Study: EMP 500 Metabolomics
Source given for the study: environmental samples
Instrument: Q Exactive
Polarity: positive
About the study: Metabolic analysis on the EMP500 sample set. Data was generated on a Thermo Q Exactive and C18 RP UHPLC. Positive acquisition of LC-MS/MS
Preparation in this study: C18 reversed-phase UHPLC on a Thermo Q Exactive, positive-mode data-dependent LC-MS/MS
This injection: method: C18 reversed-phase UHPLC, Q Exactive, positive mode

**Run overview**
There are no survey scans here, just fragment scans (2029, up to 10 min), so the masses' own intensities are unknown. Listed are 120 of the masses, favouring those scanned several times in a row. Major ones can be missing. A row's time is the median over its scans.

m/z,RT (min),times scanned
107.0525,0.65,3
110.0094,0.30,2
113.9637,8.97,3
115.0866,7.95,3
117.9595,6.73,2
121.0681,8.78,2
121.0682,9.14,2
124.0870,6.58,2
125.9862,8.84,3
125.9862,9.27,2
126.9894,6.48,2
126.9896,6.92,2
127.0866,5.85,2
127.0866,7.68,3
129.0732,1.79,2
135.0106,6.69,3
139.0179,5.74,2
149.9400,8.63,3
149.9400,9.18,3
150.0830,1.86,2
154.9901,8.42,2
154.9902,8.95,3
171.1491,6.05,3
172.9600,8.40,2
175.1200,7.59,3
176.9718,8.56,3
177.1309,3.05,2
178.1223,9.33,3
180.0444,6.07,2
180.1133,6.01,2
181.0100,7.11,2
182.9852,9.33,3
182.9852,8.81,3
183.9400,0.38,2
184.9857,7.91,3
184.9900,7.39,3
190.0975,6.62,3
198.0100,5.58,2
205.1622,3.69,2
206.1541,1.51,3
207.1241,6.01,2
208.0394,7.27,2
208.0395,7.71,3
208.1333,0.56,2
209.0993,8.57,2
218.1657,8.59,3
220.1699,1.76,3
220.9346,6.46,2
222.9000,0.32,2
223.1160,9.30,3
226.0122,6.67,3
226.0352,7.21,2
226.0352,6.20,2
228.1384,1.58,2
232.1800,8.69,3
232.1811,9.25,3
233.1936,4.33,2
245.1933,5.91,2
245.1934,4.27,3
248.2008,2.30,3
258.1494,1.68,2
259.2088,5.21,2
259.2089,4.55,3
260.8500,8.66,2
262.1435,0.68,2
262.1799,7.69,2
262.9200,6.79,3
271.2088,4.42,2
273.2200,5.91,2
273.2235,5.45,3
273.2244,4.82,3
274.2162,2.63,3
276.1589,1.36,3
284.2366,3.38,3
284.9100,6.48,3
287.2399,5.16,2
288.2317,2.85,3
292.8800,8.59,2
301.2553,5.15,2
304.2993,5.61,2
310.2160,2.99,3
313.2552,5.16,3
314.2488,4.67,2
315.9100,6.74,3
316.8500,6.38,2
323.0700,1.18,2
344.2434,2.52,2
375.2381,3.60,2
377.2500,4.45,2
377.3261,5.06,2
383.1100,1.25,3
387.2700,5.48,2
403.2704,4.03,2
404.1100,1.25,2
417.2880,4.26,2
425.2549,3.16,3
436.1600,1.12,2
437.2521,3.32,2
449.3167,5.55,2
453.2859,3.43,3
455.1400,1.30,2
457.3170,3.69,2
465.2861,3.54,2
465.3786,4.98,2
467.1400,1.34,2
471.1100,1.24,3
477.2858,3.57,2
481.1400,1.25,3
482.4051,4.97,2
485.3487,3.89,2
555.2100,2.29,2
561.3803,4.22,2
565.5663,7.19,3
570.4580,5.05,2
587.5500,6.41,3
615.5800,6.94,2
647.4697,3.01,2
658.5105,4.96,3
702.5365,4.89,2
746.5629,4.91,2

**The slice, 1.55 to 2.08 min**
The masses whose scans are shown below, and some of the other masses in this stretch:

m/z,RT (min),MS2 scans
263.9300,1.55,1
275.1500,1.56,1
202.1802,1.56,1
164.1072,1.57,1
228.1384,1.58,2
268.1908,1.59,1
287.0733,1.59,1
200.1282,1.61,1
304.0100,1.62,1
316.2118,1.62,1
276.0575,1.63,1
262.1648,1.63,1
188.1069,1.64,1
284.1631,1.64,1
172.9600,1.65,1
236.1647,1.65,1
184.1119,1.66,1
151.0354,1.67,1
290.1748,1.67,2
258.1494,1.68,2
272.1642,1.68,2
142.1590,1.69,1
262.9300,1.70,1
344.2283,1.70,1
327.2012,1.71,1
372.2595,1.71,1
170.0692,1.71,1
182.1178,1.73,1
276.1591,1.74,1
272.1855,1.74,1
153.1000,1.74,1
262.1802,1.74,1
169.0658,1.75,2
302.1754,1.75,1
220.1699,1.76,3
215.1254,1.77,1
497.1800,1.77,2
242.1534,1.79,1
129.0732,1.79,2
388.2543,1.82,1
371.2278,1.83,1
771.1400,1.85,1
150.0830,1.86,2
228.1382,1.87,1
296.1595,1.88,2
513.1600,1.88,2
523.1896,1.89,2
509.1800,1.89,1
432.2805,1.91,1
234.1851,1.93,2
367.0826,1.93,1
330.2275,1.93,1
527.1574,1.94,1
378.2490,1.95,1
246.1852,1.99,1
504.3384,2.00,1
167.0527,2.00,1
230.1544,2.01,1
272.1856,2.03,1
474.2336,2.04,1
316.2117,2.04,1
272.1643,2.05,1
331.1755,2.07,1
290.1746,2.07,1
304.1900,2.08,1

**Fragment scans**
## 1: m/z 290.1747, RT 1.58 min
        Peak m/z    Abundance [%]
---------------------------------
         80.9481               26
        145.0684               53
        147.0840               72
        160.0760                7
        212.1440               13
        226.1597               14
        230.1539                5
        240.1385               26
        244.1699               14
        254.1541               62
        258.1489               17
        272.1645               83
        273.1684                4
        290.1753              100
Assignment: Composition C17H24NO3+; not identified further.
Peak formulas, by exact mass:
  m/z 160.0760 C10H10NO+
  m/z 212.1440 C15H18N+ (C2H6O3 lost)
  m/z 226.1597 C16H20N+ (CH2O2 + H2O lost)
  m/z 230.1539 C15H20NO+ (C2H4O2 lost)
  m/z 240.1385 C16H18NO+
  m/z 244.1699 C16H22NO+ (CH2O2 lost)
  m/z 254.1541 C17H20NO+ (2 H2O lost)
  m/z 258.1489 C16H20NO2+ (CH4O lost)
  m/z 272.1645 C17H22NO2+ (H2O lost)
  m/z 290.1753 C17H24NO3+ precursor

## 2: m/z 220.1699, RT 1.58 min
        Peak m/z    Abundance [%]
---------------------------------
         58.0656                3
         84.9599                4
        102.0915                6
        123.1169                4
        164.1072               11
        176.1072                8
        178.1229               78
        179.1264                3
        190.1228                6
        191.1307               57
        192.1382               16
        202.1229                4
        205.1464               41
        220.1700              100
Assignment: C14H22NO+; most likely C14H21NO as [M+H]+. No structure assigned.
Peak formulas, by exact mass:
  m/z 58.0656 C3H8N+
  m/z 102.0915 C5H12NO+
  m/z 123.1169 C9H15+ (C5H7NO lost)
  m/z 164.1072 C10H14NO+ (C4H8 lost)
  m/z 176.1072 C11H14NO+ (C3H8 lost)
  m/z 178.1229 C11H16NO+ (C3H6 lost)
  m/z 190.1228 C12H16NO+ (C2H6 lost)
  m/z 191.1307 C12H17NO+•
  m/z 192.1382 C12H18NO+ (C2H4 lost)
  m/z 205.1464 C13H19NO+•
  m/z 220.1700 C14H22NO+ precursor

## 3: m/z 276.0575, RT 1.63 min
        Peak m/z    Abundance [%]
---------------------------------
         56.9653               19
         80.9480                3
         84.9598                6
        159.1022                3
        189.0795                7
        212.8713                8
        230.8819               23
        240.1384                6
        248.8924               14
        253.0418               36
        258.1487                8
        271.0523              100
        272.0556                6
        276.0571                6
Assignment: Reads as calcium adduct ion (CaC9H18NO4S+).

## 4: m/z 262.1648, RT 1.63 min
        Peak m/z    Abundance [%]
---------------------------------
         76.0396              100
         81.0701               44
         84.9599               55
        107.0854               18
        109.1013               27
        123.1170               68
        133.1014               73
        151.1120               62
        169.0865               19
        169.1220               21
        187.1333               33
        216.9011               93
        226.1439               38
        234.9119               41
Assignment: Best ion formula, uncertain: C12H24NO5+.
Peak formulas, by exact mass:
  m/z 76.0396 C2H6NO2+
  m/z 81.0701 C6H9+
  m/z 107.0854 C8H11+
  m/z 109.1013 C8H13+
  m/z 123.1170 C9H15+
  m/z 133.1014 C10H13+
  m/z 151.1120 C10H15O+
  m/z 169.0865 C9H13O3+
  m/z 169.1220 C10H17O2+ (C2H7NO3 lost)
  m/z 187.1333 C10H19O3+ (C2H5NO2 lost)
  m/z 226.1439 C12H20NO3+ (2 H2O lost)

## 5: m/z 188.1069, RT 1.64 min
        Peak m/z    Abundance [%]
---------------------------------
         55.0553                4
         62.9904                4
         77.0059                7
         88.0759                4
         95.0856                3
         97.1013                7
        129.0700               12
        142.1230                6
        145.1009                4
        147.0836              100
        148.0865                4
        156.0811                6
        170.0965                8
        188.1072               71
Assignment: Best ion formula, uncertain: C12H14NO+. Another ion of the same compound would help confirm this. Much of the strong signal is not assigned to this ion.

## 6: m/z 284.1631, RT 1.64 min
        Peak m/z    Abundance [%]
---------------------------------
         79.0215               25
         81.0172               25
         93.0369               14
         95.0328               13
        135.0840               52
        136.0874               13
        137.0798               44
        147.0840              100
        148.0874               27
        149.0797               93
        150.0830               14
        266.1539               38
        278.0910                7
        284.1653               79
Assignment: Best ion formula, uncertain: C18H22NO2+. Much of the strong signal is not assigned to this ion.

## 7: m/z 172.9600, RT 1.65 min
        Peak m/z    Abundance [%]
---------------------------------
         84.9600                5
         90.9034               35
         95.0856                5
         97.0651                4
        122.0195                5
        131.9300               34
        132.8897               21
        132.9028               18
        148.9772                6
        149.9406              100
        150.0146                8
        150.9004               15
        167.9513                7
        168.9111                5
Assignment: Reads as inorganic or metal-containing ion.

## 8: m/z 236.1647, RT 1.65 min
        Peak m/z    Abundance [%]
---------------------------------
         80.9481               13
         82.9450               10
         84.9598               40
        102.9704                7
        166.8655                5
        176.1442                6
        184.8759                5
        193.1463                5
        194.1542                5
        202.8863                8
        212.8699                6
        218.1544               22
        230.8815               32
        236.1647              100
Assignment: Best ion formula, uncertain: C14H22NO2+.

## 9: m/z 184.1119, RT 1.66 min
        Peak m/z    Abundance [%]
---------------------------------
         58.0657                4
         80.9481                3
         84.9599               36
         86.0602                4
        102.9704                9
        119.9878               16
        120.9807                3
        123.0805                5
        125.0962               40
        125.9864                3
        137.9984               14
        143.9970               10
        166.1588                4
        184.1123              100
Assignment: Best ion formula, uncertain: C13H14N+. A better scan would help confirm this. Much of the strong signal is not assigned to this ion.

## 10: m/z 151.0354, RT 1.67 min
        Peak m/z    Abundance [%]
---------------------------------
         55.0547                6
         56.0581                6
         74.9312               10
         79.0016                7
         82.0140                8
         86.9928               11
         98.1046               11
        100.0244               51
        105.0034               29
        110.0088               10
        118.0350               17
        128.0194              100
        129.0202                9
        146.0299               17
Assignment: Reads as magnesium adduct ion (MgC5H7N2O2+). A better scan would help confirm this.

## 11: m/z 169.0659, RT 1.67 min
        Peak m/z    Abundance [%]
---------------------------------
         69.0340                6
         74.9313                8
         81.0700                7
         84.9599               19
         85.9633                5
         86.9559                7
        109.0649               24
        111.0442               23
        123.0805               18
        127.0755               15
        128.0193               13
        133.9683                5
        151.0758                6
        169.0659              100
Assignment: Best ion formula, uncertain: C7H14NaOS+. Another ion of the same compound would help confirm this.

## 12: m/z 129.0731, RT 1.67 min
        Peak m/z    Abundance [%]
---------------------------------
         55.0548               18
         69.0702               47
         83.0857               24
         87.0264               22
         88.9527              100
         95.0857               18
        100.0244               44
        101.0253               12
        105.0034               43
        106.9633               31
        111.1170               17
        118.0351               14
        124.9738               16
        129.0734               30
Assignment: Best ion formula, uncertain: C7H13S+. Much of the strong signal is not assigned to this ion.

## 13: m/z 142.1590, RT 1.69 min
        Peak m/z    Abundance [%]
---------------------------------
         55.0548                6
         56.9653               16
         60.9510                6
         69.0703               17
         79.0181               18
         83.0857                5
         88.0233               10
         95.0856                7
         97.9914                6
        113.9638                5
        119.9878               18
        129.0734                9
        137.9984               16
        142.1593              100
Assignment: Composition C9H20N+; not identified further.

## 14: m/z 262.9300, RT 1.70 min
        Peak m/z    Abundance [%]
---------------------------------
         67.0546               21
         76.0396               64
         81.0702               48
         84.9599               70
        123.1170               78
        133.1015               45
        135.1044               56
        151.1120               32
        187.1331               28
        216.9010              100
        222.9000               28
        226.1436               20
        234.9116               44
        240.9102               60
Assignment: Reads as inorganic or metal-containing ion. A better scan would help confirm this.

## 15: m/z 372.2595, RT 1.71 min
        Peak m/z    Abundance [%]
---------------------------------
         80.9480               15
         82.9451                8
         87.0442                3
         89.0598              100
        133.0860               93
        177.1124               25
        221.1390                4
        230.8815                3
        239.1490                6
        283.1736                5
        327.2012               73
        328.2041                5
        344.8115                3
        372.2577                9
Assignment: C16H38NO8+; most likely C16H34O8 as [M+NH4]+. No structure assigned.
Peak formulas, by exact mass:
  m/z 89.0598 C4H9O2+
  m/z 133.0860 C6H13O3+
  m/z 177.1124 C8H17O4+
  m/z 239.1490 C10H23O6+
  m/z 283.1736 C12H27O7+ (C4H11NO lost)
  m/z 327.2012 C14H31O8+ (C2H7N lost)
  m/z 372.2577 C16H38NO8+ precursor

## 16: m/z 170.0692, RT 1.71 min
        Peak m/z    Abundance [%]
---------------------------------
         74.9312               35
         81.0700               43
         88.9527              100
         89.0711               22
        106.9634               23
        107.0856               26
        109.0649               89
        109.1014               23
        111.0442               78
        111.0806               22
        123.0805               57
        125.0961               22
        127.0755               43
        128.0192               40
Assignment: Low-mass fragments fit 107.0856 C8H11+, 89.0711 C3H9N2O+. Formula: undetermined. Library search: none.

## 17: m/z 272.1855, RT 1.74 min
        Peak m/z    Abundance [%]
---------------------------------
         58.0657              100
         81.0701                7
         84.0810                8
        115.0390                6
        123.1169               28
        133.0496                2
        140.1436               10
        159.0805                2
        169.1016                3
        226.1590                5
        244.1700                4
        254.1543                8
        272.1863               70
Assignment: C14H26NO4+; most likely C14H25NO4 as [M+H]+. No structure assigned. Class: Fatty Acyls.
Peak formulas, by exact mass:
  m/z 58.0657 C3H8N+
  m/z 81.0701 C6H9+
  m/z 84.0810 C5H10N+
  m/z 115.0390 C5H7O3+
  m/z 123.1169 C9H15+
  m/z 140.1436 C9H18N+
  m/z 272.1863 C14H26NO4+ precursor
Possible structures for C14H25NO4 [M+H]+ (probability):
  0.25 COC(=O)CCC(=O)OC1CC(C)(C)NC(C)(C)C1
  0.23 CC1(C)CC(OC(=O)CCCC(=O)O)CC(C)(C)N1
  0.04 CC(CC(=O)OC1CC(C)(C)NC(C)(C)C1)C(=O)O
  0.48 not listed

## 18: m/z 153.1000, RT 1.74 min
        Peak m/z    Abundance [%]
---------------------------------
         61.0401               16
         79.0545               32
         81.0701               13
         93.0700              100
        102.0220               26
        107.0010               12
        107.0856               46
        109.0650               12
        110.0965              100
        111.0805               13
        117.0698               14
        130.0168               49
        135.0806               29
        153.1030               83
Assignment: Formula: undetermined. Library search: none.

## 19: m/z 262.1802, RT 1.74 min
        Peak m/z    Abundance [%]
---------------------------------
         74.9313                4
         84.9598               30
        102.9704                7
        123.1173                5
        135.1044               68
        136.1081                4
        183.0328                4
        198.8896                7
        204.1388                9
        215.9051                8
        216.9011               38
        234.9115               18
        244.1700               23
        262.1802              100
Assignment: C16H24NO2+; most likely C16H23NO2 as [M+H]+. No structure assigned.

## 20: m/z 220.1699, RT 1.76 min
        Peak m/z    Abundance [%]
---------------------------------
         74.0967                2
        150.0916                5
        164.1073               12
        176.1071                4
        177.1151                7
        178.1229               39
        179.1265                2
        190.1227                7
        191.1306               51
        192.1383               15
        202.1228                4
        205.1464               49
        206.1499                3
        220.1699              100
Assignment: C14H22NO+; most likely C14H21NO as [M+H]+. No structure assigned.
Peak formulas, by exact mass:
  m/z 74.0967 C4H12N+
  m/z 150.0916 C9H12NO+ (C5H10 lost)
  m/z 164.1073 C10H14NO+ (C4H8 lost)
  m/z 176.1071 C11H14NO+ (C3H8 lost)
  m/z 178.1229 C11H16NO+ (C3H6 lost)
  m/z 190.1227 C12H16NO+ (C2H6 lost)
  m/z 191.1306 C12H17NO+•
  m/z 192.1383 C12H18NO+ (C2H4 lost)
  m/z 205.1464 C13H19NO+•
  m/z 220.1699 C14H22NO+ precursor

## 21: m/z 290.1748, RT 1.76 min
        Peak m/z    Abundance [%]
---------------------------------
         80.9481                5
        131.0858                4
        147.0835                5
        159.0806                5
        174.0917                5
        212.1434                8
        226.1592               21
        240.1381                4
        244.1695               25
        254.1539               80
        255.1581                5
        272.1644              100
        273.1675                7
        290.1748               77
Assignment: Composition C17H24NO3+; not identified further.
Peak formulas, by exact mass:
  m/z 131.0858 C10H11+
  m/z 159.0806 C11H11O+
  m/z 174.0917 C11H12NO+
  m/z 212.1434 C15H18N+ (C2H6O3 lost)
  m/z 226.1592 C16H20N+ (CH2O2 + H2O lost)
  m/z 240.1381 C16H18NO+
  m/z 244.1695 C16H22NO+ (CH2O2 lost)
  m/z 254.1539 C17H20NO+ (2 H2O lost)
  m/z 272.1644 C17H22NO2+ (H2O lost)
  m/z 290.1748 C17H24NO3+ precursor

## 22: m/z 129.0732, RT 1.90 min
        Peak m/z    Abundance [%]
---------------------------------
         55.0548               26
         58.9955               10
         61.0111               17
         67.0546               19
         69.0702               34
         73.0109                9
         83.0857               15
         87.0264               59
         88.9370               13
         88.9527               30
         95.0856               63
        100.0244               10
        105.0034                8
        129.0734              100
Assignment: Composition C7H13S+; not identified further.
Peak formulas, by exact mass:
  m/z 55.0548 C4H7+ (C3H6S lost)
  m/z 58.9955 C2H3S+ (C5H10 lost)
  m/z 61.0111 C2H5S+ (C5H8 lost)
  m/z 67.0546 C5H7+ (C2H6S lost)
  m/z 69.0702 C5H9+ (C2H4S lost)
  m/z 73.0109 C3H5S+ (C4H8 lost)
  m/z 83.0857 C6H11+ (CH2S lost)
  m/z 87.0264 C4H7S+ (C3H6 lost)
  m/z 95.0856 C7H11+ (H2S lost)
  m/z 129.0734 C7H13S+ precursor

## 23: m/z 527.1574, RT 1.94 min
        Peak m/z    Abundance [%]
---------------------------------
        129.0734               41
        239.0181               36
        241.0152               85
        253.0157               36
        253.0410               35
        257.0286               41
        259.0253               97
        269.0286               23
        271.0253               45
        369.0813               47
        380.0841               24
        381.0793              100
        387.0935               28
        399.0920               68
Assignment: Ranked ion formulas (unconfirmed): C16H35N2O13S2+ 0.12. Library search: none.

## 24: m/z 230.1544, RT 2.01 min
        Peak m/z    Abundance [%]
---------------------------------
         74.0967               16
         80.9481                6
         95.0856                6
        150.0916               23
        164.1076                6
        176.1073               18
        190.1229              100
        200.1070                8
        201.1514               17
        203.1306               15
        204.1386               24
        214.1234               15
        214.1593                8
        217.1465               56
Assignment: Best ion formula, uncertain: C15H20NO+.
Peak formulas, by exact mass:
  m/z 74.0967 C4H12N+
  m/z 95.0856 C7H11+
  m/z 150.0916 C9H12NO+ (C6H8 lost)
  m/z 164.1076 C10H14NO+ (C5H6 lost)
  m/z 176.1073 C11H14NO+ (C4H6 lost)
  m/z 190.1229 C12H16NO+ (C3H4 lost)
  m/z 200.1070 C13H14NO+ (C2H6 lost)
  m/z 201.1514 C14H19N+•
  m/z 203.1306 C13H17NO+•
  m/z 204.1386 C13H18NO+ (C2H2 lost)
  m/z 214.1234 C14H16NO+ (CH4 lost)
  m/z 217.1465 C14H19NO+•

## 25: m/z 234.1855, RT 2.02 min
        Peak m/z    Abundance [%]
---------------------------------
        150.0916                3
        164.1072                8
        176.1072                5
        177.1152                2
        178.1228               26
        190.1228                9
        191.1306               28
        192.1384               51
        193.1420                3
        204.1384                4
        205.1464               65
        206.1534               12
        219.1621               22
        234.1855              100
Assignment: C15H24NO+; most likely C15H23NO as [M+H]+. No structure assigned.
Peak formulas, by exact mass:
  m/z 150.0916 C9H12NO+ (C6H12 lost)
  m/z 164.1072 C10H14NO+ (C5H10 lost)
  m/z 176.1072 C11H14NO+ (C4H10 lost)
  m/z 178.1228 C11H16NO+ (C4H8 lost)
  m/z 190.1228 C12H16NO+ (C3H8 lost)
  m/z 191.1306 C12H17NO+•
  m/z 192.1384 C12H18NO+ (C3H6 lost)
  m/z 204.1384 C13H18NO+ (C2H6 lost)
  m/z 205.1464 C13H19NO+•
  m/z 206.1534 C13H20NO+ (C2H4 lost)
  m/z 219.1621 C14H21NO+•
  m/z 234.1855 C15H24NO+ precursor

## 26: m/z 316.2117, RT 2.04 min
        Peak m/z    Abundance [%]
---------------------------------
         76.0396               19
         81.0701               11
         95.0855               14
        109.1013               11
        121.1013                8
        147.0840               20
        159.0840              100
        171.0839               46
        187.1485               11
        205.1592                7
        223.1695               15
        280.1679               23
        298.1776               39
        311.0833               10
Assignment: Best ion formula, uncertain: C16H30NO5+.

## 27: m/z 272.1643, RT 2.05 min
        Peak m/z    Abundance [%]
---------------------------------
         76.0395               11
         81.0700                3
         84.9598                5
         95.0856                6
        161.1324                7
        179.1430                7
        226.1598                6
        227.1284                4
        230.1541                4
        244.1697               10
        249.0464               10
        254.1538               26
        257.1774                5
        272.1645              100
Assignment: Composition C17H22NO2+; not identified further.
Peak formulas, by exact mass:
  m/z 76.0395 C2H6NO2+
  m/z 81.0700 C6H9+
  m/z 95.0856 C7H11+
  m/z 161.1324 C12H17+
  m/z 179.1430 C12H19O+ (C5H3NO lost)
  m/z 226.1598 C16H20N+ (CH2O2 lost)
  m/z 230.1541 C15H20NO+ (C2H2O lost)
  m/z 244.1697 C16H22NO+ (CO lost)
  m/z 254.1538 C17H20NO+ (H2O lost)
  m/z 272.1645 C17H22NO2+ precursor

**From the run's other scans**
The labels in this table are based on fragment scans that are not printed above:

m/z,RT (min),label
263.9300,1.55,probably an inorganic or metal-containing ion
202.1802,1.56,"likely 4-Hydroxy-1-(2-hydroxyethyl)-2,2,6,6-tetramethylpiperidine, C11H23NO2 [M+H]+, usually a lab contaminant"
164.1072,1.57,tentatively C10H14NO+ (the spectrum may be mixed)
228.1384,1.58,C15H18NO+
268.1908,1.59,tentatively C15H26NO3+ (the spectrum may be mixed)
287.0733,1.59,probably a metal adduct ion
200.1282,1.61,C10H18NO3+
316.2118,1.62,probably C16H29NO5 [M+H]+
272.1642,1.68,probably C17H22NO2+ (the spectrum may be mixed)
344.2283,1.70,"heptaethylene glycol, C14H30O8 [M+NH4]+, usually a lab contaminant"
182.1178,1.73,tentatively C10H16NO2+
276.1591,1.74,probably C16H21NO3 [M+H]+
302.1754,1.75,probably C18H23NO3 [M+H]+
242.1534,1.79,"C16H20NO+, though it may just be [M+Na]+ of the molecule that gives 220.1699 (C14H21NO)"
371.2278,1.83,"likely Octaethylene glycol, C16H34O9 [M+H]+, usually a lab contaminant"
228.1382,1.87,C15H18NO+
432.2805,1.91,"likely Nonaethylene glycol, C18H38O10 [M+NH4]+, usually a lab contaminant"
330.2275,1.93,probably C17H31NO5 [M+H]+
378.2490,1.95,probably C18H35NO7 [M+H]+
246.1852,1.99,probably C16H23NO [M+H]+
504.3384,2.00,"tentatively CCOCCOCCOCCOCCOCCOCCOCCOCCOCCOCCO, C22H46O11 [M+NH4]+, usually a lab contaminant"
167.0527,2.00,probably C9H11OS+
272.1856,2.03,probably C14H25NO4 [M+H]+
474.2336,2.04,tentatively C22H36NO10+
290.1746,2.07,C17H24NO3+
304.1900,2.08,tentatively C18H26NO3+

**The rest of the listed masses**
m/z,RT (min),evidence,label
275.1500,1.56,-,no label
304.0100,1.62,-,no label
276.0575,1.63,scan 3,probably a calcium adduct ion
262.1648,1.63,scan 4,tentatively C12H24NO5+
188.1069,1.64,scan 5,tentatively C12H14NO+ (the spectrum may be mixed)
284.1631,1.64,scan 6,tentatively C18H22NO2+ (the spectrum may be mixed)
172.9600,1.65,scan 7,probably an inorganic or metal-containing ion
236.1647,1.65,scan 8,tentatively C14H22NO2+
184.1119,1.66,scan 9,tentatively C13H14N+ (the spectrum may be mixed)
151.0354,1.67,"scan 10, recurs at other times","probably a magnesium adduct ion (perhaps background, or a peak's tail)"
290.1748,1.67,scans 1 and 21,C17H24NO3+
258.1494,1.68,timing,probably [M+H-H2O]+ of the molecule that gives 276.1591 (C16H21NO3)
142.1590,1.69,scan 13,probably C9H20N+
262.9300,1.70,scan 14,probably an inorganic or metal-containing ion
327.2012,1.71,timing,"probably [M+H]+ of the molecule that gives 344.2283 (heptaethylene glycol), usually a lab contaminant"
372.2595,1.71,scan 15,probably C16H34O8 [M+NH4]+
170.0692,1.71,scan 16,no label
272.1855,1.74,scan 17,probably C14H25NO4 [M+H]+
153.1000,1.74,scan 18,no label
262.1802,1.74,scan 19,probably C16H23NO2 [M+H]+
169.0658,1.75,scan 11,tentatively C7H14NaOS+
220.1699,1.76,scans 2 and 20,probably C14H21NO [M+H]+
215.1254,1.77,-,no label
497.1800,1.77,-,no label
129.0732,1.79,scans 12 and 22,tentatively C7H13S+ (the spectrum may be mixed)
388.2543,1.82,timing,"probably [M+NH4]+ of the molecule that gives 371.2278 (likely Octaethylene glycol), usually a lab contaminant"
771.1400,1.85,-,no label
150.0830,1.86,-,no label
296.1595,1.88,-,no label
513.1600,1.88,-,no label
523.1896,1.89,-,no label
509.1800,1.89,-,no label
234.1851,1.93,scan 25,probably C15H23NO [M+H]+
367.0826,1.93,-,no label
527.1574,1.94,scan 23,no label
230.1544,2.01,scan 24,tentatively C15H20NO+
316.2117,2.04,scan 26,tentatively C16H30NO5+
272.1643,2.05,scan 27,C17H22NO2+
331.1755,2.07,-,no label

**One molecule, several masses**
- At 1.70 min, 2 masses probably come from one molecule, heptaethylene glycol (C14H30O8), usually a lab contaminant: 344.2283 [M+NH4]+ and 327.2012 [M+H]+.
- At 1.74 min, 2 masses probably come from one molecule, C16H21NO3: 276.1591 [M+H]+ and 258.1494 [M+H-H2O]+.
- At 1.83 min, 2 masses probably come from one molecule, likely Octaethylene glycol (C16H34O9), usually a lab contaminant: 371.2278 [M+H]+ and 388.2543 [M+NH4]+.